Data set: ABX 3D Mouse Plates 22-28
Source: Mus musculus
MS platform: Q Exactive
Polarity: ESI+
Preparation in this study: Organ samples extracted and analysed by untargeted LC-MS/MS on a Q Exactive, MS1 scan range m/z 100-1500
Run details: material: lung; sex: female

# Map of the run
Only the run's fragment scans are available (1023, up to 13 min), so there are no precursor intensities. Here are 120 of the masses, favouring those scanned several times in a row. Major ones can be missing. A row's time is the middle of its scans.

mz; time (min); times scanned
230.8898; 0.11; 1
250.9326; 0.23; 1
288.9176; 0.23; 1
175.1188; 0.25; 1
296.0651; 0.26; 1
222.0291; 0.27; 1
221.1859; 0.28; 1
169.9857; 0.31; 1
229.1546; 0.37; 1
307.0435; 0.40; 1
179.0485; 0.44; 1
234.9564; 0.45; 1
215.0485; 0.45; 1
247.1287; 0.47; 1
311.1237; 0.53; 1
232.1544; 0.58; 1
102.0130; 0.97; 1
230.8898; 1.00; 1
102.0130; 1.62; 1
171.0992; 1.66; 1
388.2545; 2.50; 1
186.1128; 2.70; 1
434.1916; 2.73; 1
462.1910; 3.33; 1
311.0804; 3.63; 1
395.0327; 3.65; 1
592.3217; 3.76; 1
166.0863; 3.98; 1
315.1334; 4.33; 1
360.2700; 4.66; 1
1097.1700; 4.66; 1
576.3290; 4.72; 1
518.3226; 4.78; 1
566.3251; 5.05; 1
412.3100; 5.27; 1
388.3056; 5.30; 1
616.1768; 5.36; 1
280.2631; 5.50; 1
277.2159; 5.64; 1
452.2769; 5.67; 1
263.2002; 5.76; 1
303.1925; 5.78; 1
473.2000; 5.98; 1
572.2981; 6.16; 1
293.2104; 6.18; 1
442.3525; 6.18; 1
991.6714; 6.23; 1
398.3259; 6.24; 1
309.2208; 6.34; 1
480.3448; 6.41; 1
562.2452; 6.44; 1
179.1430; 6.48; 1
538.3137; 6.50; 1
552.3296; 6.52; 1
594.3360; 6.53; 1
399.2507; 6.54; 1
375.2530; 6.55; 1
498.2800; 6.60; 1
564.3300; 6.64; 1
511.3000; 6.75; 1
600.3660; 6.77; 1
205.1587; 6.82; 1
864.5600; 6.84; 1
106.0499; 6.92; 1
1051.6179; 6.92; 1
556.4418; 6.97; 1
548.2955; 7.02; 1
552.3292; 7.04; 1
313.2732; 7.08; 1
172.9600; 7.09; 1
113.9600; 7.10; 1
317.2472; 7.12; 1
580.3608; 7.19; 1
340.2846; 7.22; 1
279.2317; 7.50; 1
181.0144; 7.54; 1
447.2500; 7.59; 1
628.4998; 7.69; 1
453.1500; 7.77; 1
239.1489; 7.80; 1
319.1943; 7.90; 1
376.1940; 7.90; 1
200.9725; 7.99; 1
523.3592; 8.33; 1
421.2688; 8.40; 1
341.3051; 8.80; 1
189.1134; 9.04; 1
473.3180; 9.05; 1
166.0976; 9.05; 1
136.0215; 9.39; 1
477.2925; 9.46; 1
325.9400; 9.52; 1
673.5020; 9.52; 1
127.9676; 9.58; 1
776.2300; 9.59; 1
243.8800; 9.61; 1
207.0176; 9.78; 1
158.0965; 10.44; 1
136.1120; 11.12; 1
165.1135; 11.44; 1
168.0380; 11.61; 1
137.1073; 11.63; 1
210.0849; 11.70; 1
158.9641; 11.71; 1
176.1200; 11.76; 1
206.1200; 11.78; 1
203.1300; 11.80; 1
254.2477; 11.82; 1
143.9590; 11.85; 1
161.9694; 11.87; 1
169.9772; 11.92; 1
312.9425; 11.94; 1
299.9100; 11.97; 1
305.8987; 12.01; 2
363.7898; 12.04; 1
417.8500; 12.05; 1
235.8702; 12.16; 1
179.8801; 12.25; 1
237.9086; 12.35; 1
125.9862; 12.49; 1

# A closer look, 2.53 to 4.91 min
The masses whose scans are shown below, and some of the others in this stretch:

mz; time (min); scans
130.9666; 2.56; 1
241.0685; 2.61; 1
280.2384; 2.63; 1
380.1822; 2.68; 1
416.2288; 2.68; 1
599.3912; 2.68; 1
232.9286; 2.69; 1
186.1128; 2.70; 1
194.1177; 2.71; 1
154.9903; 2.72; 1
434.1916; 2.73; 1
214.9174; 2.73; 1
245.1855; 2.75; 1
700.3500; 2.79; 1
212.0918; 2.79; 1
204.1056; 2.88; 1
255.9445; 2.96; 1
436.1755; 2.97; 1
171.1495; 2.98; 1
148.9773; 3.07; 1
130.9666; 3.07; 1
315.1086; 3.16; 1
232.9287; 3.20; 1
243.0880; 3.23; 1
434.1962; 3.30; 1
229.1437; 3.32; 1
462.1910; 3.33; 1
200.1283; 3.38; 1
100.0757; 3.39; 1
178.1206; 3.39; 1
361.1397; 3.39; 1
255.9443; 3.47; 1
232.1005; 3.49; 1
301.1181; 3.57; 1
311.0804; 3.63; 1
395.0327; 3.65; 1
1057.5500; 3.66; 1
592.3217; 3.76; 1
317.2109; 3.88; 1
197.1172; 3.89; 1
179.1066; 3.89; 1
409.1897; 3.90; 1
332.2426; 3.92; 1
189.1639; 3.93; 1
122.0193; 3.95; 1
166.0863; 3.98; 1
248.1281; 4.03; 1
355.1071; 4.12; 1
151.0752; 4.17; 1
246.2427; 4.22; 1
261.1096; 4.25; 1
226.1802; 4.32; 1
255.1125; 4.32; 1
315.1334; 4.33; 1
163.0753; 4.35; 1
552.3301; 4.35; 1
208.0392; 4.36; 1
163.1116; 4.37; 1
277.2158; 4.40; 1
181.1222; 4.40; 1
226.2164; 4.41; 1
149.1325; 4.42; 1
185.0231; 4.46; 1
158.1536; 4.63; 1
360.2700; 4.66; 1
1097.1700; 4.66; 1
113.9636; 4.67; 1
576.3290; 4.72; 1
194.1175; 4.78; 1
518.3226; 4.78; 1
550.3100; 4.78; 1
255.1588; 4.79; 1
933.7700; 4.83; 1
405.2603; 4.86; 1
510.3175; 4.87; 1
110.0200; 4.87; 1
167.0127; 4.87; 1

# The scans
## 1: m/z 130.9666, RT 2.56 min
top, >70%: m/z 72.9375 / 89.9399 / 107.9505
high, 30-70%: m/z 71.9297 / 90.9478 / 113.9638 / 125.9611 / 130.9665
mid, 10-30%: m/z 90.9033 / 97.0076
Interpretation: Reads as iron adduct ion (FeC2H5NO2+).

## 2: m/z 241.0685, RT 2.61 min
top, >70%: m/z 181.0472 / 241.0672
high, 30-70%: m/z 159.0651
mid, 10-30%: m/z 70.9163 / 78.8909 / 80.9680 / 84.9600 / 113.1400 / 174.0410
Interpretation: Tentatively triacetin, CC(=O)OCC(COC(C)=O)OC(C)=O (C9H14O6, [M+Na]+). This scan alone may not settle the call.
Peak assignments:
- 241.0672 precursor
- 181.0472 C7H10NaO4+ (C2H4O2 lost)
- 159.0651 C7H11O4+ (C2H3NaO2 lost)
Structure candidates for C9H14O6 [M+Na]+, most likely first:
- 0.58 triacetin, CC(=O)OCC(COC(C)=O)OC(C)=O
- 0.42 none of these

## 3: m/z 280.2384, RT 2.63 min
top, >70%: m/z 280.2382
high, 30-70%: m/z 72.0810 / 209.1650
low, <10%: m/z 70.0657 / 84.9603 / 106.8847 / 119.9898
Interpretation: Ion C16H30N3O+, likely [M+H]+ of C16H29N3O; structure open.
Peak assignments:
- 280.2382 precursor
- 209.1650 C12H21N2O+ (C4H9N lost)
- 72.0810 C4H10N+
- 70.0657 C4H8N+

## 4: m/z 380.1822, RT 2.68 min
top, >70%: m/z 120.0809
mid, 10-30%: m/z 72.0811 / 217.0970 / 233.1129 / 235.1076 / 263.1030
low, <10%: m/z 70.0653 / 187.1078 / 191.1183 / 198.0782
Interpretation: [M+H]+ of C18H25N3O6; probably Phe-Asp-Val, CC(C)C(NC(=O)C(CC(=O)O)NC(=O)C(N)Cc1ccccc1)C(=O)O or a near isomer.
Peak assignments:
- 263.1030 C13H15N2O4+
- 235.1076 C12H15N2O3+
- 233.1129 C9H17N2O5+
- 217.0970 C12H13N2O2+
- 191.1183 C11H15N2O+
- 187.1078 C8H15N2O3+
- 120.0809 C8H10N+
- 72.0811 C4H10N+

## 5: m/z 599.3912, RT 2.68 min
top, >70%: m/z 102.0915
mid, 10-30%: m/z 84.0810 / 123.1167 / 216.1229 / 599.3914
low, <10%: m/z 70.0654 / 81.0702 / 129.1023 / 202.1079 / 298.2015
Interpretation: Small ions: 129.1023 C6H13N2O+, 123.1167 C9H15+, 102.0915 C5H12NO+, 84.0810 C5H10N+, 70.0654 C4H8N+. Tentative formulas, best first: C31H55N2O9+, score 0.17. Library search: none.

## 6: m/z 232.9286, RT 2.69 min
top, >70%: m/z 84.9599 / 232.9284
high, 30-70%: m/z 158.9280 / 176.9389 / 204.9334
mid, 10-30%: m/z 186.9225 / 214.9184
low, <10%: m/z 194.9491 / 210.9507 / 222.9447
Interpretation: Reads as inorganic or metal-containing ion.

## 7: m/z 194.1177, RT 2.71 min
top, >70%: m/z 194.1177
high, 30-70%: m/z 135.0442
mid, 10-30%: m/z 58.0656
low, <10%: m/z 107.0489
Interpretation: Tentatively (4-carboxyphenyl)methyl-trimethylazanium, C[N+](C)(C)Cc1ccc(C(=O)O)cc1 (C11H16NO2, [M]+).
Peak assignments:
- 194.1177 precursor
- 135.0442 C8H7O2+ (C3H9N lost)
- 58.0656 C3H8N+
Structure candidates for C11H16NO2 [M]+, most likely first:
- 0.58 (4-carboxyphenyl)methyl-trimethylazanium, C[N+](C)(C)Cc1ccc(C(=O)O)cc1
- 0.06 (3-carboxyphenyl)methyl-trimethylazanium, C[N+](C)(C)Cc1cccc(C(=O)O)c1
- 0.36 none of these

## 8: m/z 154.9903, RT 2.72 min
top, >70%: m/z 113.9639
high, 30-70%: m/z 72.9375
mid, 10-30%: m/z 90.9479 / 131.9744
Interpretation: Reads as inorganic or metal-containing ion.

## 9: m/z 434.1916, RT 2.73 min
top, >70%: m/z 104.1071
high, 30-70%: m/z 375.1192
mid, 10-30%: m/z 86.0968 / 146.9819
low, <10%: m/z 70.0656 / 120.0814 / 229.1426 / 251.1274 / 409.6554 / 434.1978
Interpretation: Tentatively the lipid LPC 9:1;O (C17H34NO8P, [M+Na]+).
Peak assignments:
- 375.1192 C14H25NaO8P+ (C3H9N lost)
- 251.1274 C14H19O4+
- 146.9819 C2H5NaO4P+
- 104.1071 C5H14NO+
- 86.0968 C5H12N+
- 70.0656 C4H8N+

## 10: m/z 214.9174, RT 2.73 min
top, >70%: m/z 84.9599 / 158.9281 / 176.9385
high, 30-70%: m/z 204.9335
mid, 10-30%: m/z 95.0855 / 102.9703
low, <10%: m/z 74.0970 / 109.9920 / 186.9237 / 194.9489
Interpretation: Reads as inorganic or metal-containing ion.

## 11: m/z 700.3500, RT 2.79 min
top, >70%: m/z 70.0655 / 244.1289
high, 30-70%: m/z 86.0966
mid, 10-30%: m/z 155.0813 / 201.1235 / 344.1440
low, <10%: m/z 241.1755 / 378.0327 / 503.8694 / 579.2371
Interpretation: Ion formula probably C30H50N7O12+.
Peak assignments:
- 378.0327 C13H8N5O9+
- 244.1289 C10H18N3O4+
- 201.1235 C9H17N2O3+
- 155.0813 C7H11N2O2+
- 86.0966 C5H12N+
- 70.0655 C4H8N+

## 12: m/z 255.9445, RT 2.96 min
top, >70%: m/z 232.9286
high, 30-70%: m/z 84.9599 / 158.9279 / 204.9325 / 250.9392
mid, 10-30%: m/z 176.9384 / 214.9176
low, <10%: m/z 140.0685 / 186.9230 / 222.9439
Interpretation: Reads as inorganic or metal-containing ion.

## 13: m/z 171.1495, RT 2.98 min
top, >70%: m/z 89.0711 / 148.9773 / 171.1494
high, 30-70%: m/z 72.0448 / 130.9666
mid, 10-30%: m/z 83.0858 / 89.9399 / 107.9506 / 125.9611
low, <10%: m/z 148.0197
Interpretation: Ion formula probably C9H19N2O+.

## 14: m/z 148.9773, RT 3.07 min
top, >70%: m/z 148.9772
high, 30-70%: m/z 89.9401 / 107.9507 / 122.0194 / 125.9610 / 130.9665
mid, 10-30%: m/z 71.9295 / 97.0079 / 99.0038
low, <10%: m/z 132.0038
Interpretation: Reads as inorganic or metal-containing ion.

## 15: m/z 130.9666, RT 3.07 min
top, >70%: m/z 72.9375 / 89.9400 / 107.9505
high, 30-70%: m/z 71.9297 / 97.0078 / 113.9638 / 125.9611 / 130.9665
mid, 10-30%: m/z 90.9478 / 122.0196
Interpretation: Reads as iron adduct ion (FeC2H5NO2+).

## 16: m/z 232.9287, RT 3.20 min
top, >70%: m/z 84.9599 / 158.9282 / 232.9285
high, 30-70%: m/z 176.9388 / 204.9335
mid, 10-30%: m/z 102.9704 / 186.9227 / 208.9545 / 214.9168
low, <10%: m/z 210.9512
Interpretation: Reads as inorganic or metal-containing ion.

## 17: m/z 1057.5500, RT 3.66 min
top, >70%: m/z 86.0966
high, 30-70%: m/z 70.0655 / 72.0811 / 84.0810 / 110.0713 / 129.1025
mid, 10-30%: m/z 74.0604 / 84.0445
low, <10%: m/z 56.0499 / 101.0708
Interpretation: Small ions: 129.1025 C6H13N2O+, 110.0713 C5H8N3+, 101.0708 C4H9N2O+, 86.0966 C5H12N+, 84.0810 C5H10N+, 84.0445 C4H6NO+, 74.0604 C3H8NO+, 72.0811 C4H10N+, 70.0655 C4H8N+, 56.0499 C3H6N+. Formula: undetermined. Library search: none.

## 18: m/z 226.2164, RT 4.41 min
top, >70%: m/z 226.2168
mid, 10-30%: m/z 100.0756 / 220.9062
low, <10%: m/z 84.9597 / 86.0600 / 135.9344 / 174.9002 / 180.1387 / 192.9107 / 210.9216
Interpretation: Composition C14H28NO+; not identified further. This scan alone may not settle the call.

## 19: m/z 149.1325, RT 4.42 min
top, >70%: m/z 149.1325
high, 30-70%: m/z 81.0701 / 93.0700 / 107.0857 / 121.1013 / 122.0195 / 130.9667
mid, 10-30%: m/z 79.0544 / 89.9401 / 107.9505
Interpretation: Ion C11H17+, likely [M+H-H2O]+ of C11H18O; structure open. This scan alone may not settle the call.
Peak assignments:
- 149.1325 precursor
- 121.1013 C9H13+ (C2H4 lost)
- 107.0857 C8H11+ (C3H6 lost)
- 93.0700 C7H9+ (C4H8 lost)
- 81.0701 C6H9+ (C5H8 lost)
- 79.0544 C6H7+ (C5H10 lost)
Structure candidates for C11H18O [M+H-H2O]+, most likely first:
- 0.31 2,4-Undecadienal, CCCCCCC=CC=CC=O
- 0.06 Nopol, CC1(C)C2CC=C(CCO)C1C2
- 0.04 undeca-1,5,7-trien-4-ol, C=CCC(O)C=CC=CCCC
- 0.59 none of these

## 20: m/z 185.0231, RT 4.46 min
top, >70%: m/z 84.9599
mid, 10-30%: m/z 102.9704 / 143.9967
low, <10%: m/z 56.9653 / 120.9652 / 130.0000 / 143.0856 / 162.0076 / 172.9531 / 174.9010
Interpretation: Reads as calcium adduct ion (CaC5H9N2O3+).

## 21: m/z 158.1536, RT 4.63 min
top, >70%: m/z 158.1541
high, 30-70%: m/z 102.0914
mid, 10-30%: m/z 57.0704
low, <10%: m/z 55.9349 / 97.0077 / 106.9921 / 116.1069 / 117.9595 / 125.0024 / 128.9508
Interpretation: Ion C9H20NO+, likely [M+H]+ of C9H19NO; structure open. This scan alone may not settle the call.
Peak assignments:
- 158.1541 precursor
- 102.0914 C5H12NO+ (C4H8 lost)
- 57.0704 C4H9+

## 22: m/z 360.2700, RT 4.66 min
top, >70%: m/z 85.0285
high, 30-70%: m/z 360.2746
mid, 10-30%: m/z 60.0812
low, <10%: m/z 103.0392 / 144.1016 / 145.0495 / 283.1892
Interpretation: Small ions: 85.0285 C4H5O2+, 60.0812 C3H10N+. Formula: undetermined. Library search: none.

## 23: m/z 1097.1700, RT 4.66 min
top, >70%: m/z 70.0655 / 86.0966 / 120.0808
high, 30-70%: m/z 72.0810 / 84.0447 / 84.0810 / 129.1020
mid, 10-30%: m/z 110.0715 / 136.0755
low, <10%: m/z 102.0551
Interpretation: Small ions: 136.0755 C8H10NO+, 129.1020 C6H13N2O+, 120.0808 C8H10N+, 110.0715 C5H8N3+, 102.0551 C4H8NO2+, 86.0966 C5H12N+, 84.0810 C5H10N+, 84.0447 C4H6NO+, 72.0810 C4H10N+, 70.0655 C4H8N+. Formula: undetermined. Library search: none.

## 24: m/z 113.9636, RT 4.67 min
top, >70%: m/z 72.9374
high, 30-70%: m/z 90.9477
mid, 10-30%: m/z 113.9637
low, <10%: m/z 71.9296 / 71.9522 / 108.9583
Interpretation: Reads as iron adduct ion (FeC2H4NO+).

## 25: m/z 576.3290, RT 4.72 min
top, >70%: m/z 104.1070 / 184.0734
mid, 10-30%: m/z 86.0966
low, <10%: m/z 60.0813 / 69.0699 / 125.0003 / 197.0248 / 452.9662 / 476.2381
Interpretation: Ion C28H51NO9P+, likely [M+H]+ of C28H50NO9P; structure open. Class: Glycerophospholipids.
Peak assignments:
- 184.0734 C5H15NO4P+
- 125.0003 C2H6O4P+
- 104.1070 C5H14NO+
- 86.0966 C5H12N+
- 60.0813 C3H10N+

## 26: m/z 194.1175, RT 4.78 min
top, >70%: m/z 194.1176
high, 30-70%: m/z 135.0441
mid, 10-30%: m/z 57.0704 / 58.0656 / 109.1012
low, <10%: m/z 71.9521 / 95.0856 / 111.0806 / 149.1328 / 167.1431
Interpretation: Ion C11H16NO2+, likely [M]+ of C11H16NO2; structure open.
Peak assignments:
- 194.1176 precursor
- 135.0441 C8H7O2+ (C3H9N lost)
- 111.0806 C7H11O+ (C4H5NO lost)
- 109.1012 C8H13+ (C3H3NO2 lost)
- 95.0856 C7H11+ (C4H5NO2 lost)
- 58.0656 C3H8N+
- 57.0704 C4H9+
Structure candidates for C11H16NO2 [M]+, most likely first:
- 0.46 (4-carboxyphenyl)methyl-trimethylazanium, C[N+](C)(C)Cc1ccc(C(=O)O)cc1
- 0.54 none of these

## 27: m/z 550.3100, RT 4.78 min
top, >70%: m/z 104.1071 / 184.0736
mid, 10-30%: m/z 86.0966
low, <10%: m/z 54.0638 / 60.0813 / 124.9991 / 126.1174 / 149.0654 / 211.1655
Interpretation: Small ions: 104.1071 C5H14NO+, 86.0966 C5H12N+, 60.0813 C3H10N+. Formula: undetermined. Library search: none.

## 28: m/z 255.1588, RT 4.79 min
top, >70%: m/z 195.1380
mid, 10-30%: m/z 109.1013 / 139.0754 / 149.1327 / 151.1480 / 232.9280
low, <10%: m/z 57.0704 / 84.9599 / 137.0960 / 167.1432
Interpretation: Ion C14H23O4+, likely [M+H]+ of C14H22O4; structure open.
Peak assignments:
- 195.1380 C12H19O2+ (C2H4O2 lost)
- 167.1432 C11H19O+ (C3H4O3 lost)
- 151.1480 C11H19+
- 149.1327 C11H17+
- 139.0754 C8H11O2+
- 137.0960 C9H13O+
- 109.1013 C8H13+
- 57.0704 C4H9+

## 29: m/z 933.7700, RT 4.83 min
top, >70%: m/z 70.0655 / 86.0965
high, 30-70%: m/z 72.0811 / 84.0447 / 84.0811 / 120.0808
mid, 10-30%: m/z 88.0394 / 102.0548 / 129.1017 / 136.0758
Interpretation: Small ions: 136.0758 C8H10NO+, 120.0808 C8H10N+, 102.0548 C4H8NO2+, 88.0394 C3H6NO2+, 86.0965 C5H12N+, 84.0811 C5H10N+, 84.0447 C4H6NO+, 72.0811 C4H10N+, 70.0655 C4H8N+. Formula: undetermined. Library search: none.

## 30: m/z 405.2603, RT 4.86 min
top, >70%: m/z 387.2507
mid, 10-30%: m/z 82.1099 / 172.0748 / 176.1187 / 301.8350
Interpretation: Precursor loses H2O to 387.2507. Formula: undetermined. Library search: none.

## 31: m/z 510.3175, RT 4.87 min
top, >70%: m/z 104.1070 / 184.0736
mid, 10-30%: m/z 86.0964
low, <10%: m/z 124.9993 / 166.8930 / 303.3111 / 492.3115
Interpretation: Tentatively the lipid LPC 16:1;O (C24H48NO8P, [M+H]+).
Peak assignments:
- 184.0736 C5H15NO4P+
- 124.9993 C2H6O4P+
- 104.1070 C5H14NO+
- 86.0964 C5H12N+

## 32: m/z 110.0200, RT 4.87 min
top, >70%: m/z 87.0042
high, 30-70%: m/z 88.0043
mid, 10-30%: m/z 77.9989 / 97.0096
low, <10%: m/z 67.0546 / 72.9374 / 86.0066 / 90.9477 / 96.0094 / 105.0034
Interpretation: Reads as inorganic or metal-containing ion.

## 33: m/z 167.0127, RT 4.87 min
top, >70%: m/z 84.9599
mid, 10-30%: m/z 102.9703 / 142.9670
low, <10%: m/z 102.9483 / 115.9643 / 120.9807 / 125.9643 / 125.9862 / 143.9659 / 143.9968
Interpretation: Reads as inorganic or metal-containing ion.

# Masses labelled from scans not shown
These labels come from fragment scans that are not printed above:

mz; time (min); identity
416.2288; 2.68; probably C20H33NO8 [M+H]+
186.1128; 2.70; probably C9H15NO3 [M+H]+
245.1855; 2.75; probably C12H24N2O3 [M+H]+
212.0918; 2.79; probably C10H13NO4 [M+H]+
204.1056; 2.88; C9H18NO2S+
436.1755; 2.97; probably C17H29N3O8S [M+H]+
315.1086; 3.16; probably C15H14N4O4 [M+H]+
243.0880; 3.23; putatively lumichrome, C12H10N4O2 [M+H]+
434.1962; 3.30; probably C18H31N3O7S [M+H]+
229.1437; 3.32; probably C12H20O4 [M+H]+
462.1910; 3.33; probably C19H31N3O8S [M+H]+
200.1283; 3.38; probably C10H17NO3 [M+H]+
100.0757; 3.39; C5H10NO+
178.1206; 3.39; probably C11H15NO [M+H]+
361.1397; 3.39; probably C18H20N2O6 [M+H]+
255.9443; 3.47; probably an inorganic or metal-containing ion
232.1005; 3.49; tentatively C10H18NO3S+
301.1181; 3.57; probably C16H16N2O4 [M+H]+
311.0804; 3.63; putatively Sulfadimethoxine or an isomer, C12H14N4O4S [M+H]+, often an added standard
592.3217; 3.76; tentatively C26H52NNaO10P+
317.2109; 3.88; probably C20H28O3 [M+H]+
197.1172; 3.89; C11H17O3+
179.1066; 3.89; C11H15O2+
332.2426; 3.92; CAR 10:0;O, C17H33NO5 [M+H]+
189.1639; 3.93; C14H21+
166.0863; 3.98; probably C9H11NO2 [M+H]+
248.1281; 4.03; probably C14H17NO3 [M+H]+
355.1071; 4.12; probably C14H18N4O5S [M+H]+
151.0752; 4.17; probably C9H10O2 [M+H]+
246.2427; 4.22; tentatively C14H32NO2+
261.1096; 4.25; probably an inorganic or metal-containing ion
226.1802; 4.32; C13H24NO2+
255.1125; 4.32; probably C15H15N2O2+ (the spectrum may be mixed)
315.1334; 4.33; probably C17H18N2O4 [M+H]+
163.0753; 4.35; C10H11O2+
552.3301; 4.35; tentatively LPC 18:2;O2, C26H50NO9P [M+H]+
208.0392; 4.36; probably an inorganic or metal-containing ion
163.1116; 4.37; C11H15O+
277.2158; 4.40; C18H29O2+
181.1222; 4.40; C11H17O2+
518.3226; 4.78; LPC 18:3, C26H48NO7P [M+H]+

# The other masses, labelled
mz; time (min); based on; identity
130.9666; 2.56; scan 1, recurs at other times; probably an iron adduct ion (perhaps background, or a peak's tail)
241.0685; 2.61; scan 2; tentatively triacetin, C9H14O6 [M+Na]+
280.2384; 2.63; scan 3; probably C16H29N3O [M+H]+
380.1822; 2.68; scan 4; likely Phe-Asp-Val or an isomer, C18H25N3O6 [M+H]+
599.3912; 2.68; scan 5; no label
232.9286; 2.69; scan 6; probably an inorganic or metal-containing ion
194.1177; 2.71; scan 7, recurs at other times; tentatively (4-carboxyphenyl)methyl-trimethylazanium, C11H16NO2 [M]+, usually a lab contaminant (perhaps background, or a peak's tail)
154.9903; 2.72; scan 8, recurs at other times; probably an inorganic or metal-containing ion (perhaps background, or a peak's tail)
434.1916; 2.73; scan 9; tentatively LPC 9:1;O, C17H34NO8P [M+Na]+
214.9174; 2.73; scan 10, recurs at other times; probably an inorganic or metal-containing ion (perhaps background, or a peak's tail)
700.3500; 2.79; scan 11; tentatively C30H50N7O12+
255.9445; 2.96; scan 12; probably an inorganic or metal-containing ion
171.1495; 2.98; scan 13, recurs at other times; tentatively C9H19N2O+ (perhaps background, or a peak's tail)
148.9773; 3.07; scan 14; probably an inorganic or metal-containing ion
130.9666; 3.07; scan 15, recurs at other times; probably an iron adduct ion (perhaps background, or a peak's tail)
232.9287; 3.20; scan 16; probably an inorganic or metal-containing ion
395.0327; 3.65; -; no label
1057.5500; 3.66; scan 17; no label
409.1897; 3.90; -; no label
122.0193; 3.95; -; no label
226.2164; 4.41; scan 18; probably C14H28NO+
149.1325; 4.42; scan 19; probably C11H18O [M+H-H2O]+
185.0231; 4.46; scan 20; probably a calcium adduct ion
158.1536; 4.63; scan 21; probably C9H19NO [M+H]+
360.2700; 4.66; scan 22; no label
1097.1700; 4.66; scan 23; no label
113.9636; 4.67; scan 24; probably an iron adduct ion
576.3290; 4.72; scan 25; probably C28H50NO9P [M+H]+
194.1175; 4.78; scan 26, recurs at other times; probably C11H16NO2 [M]+ (perhaps background, or a peak's tail)
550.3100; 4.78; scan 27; no label
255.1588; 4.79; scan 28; probably C14H22O4 [M+H]+
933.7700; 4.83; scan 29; no label
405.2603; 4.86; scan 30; no label
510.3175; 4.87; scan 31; tentatively LPC 16:1;O, C24H48NO8P [M+H]+
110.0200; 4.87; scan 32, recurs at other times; probably an inorganic or metal-containing ion (perhaps background, or a peak's tail)
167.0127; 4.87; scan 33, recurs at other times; probably an inorganic or metal-containing ion (perhaps background, or a peak's tail)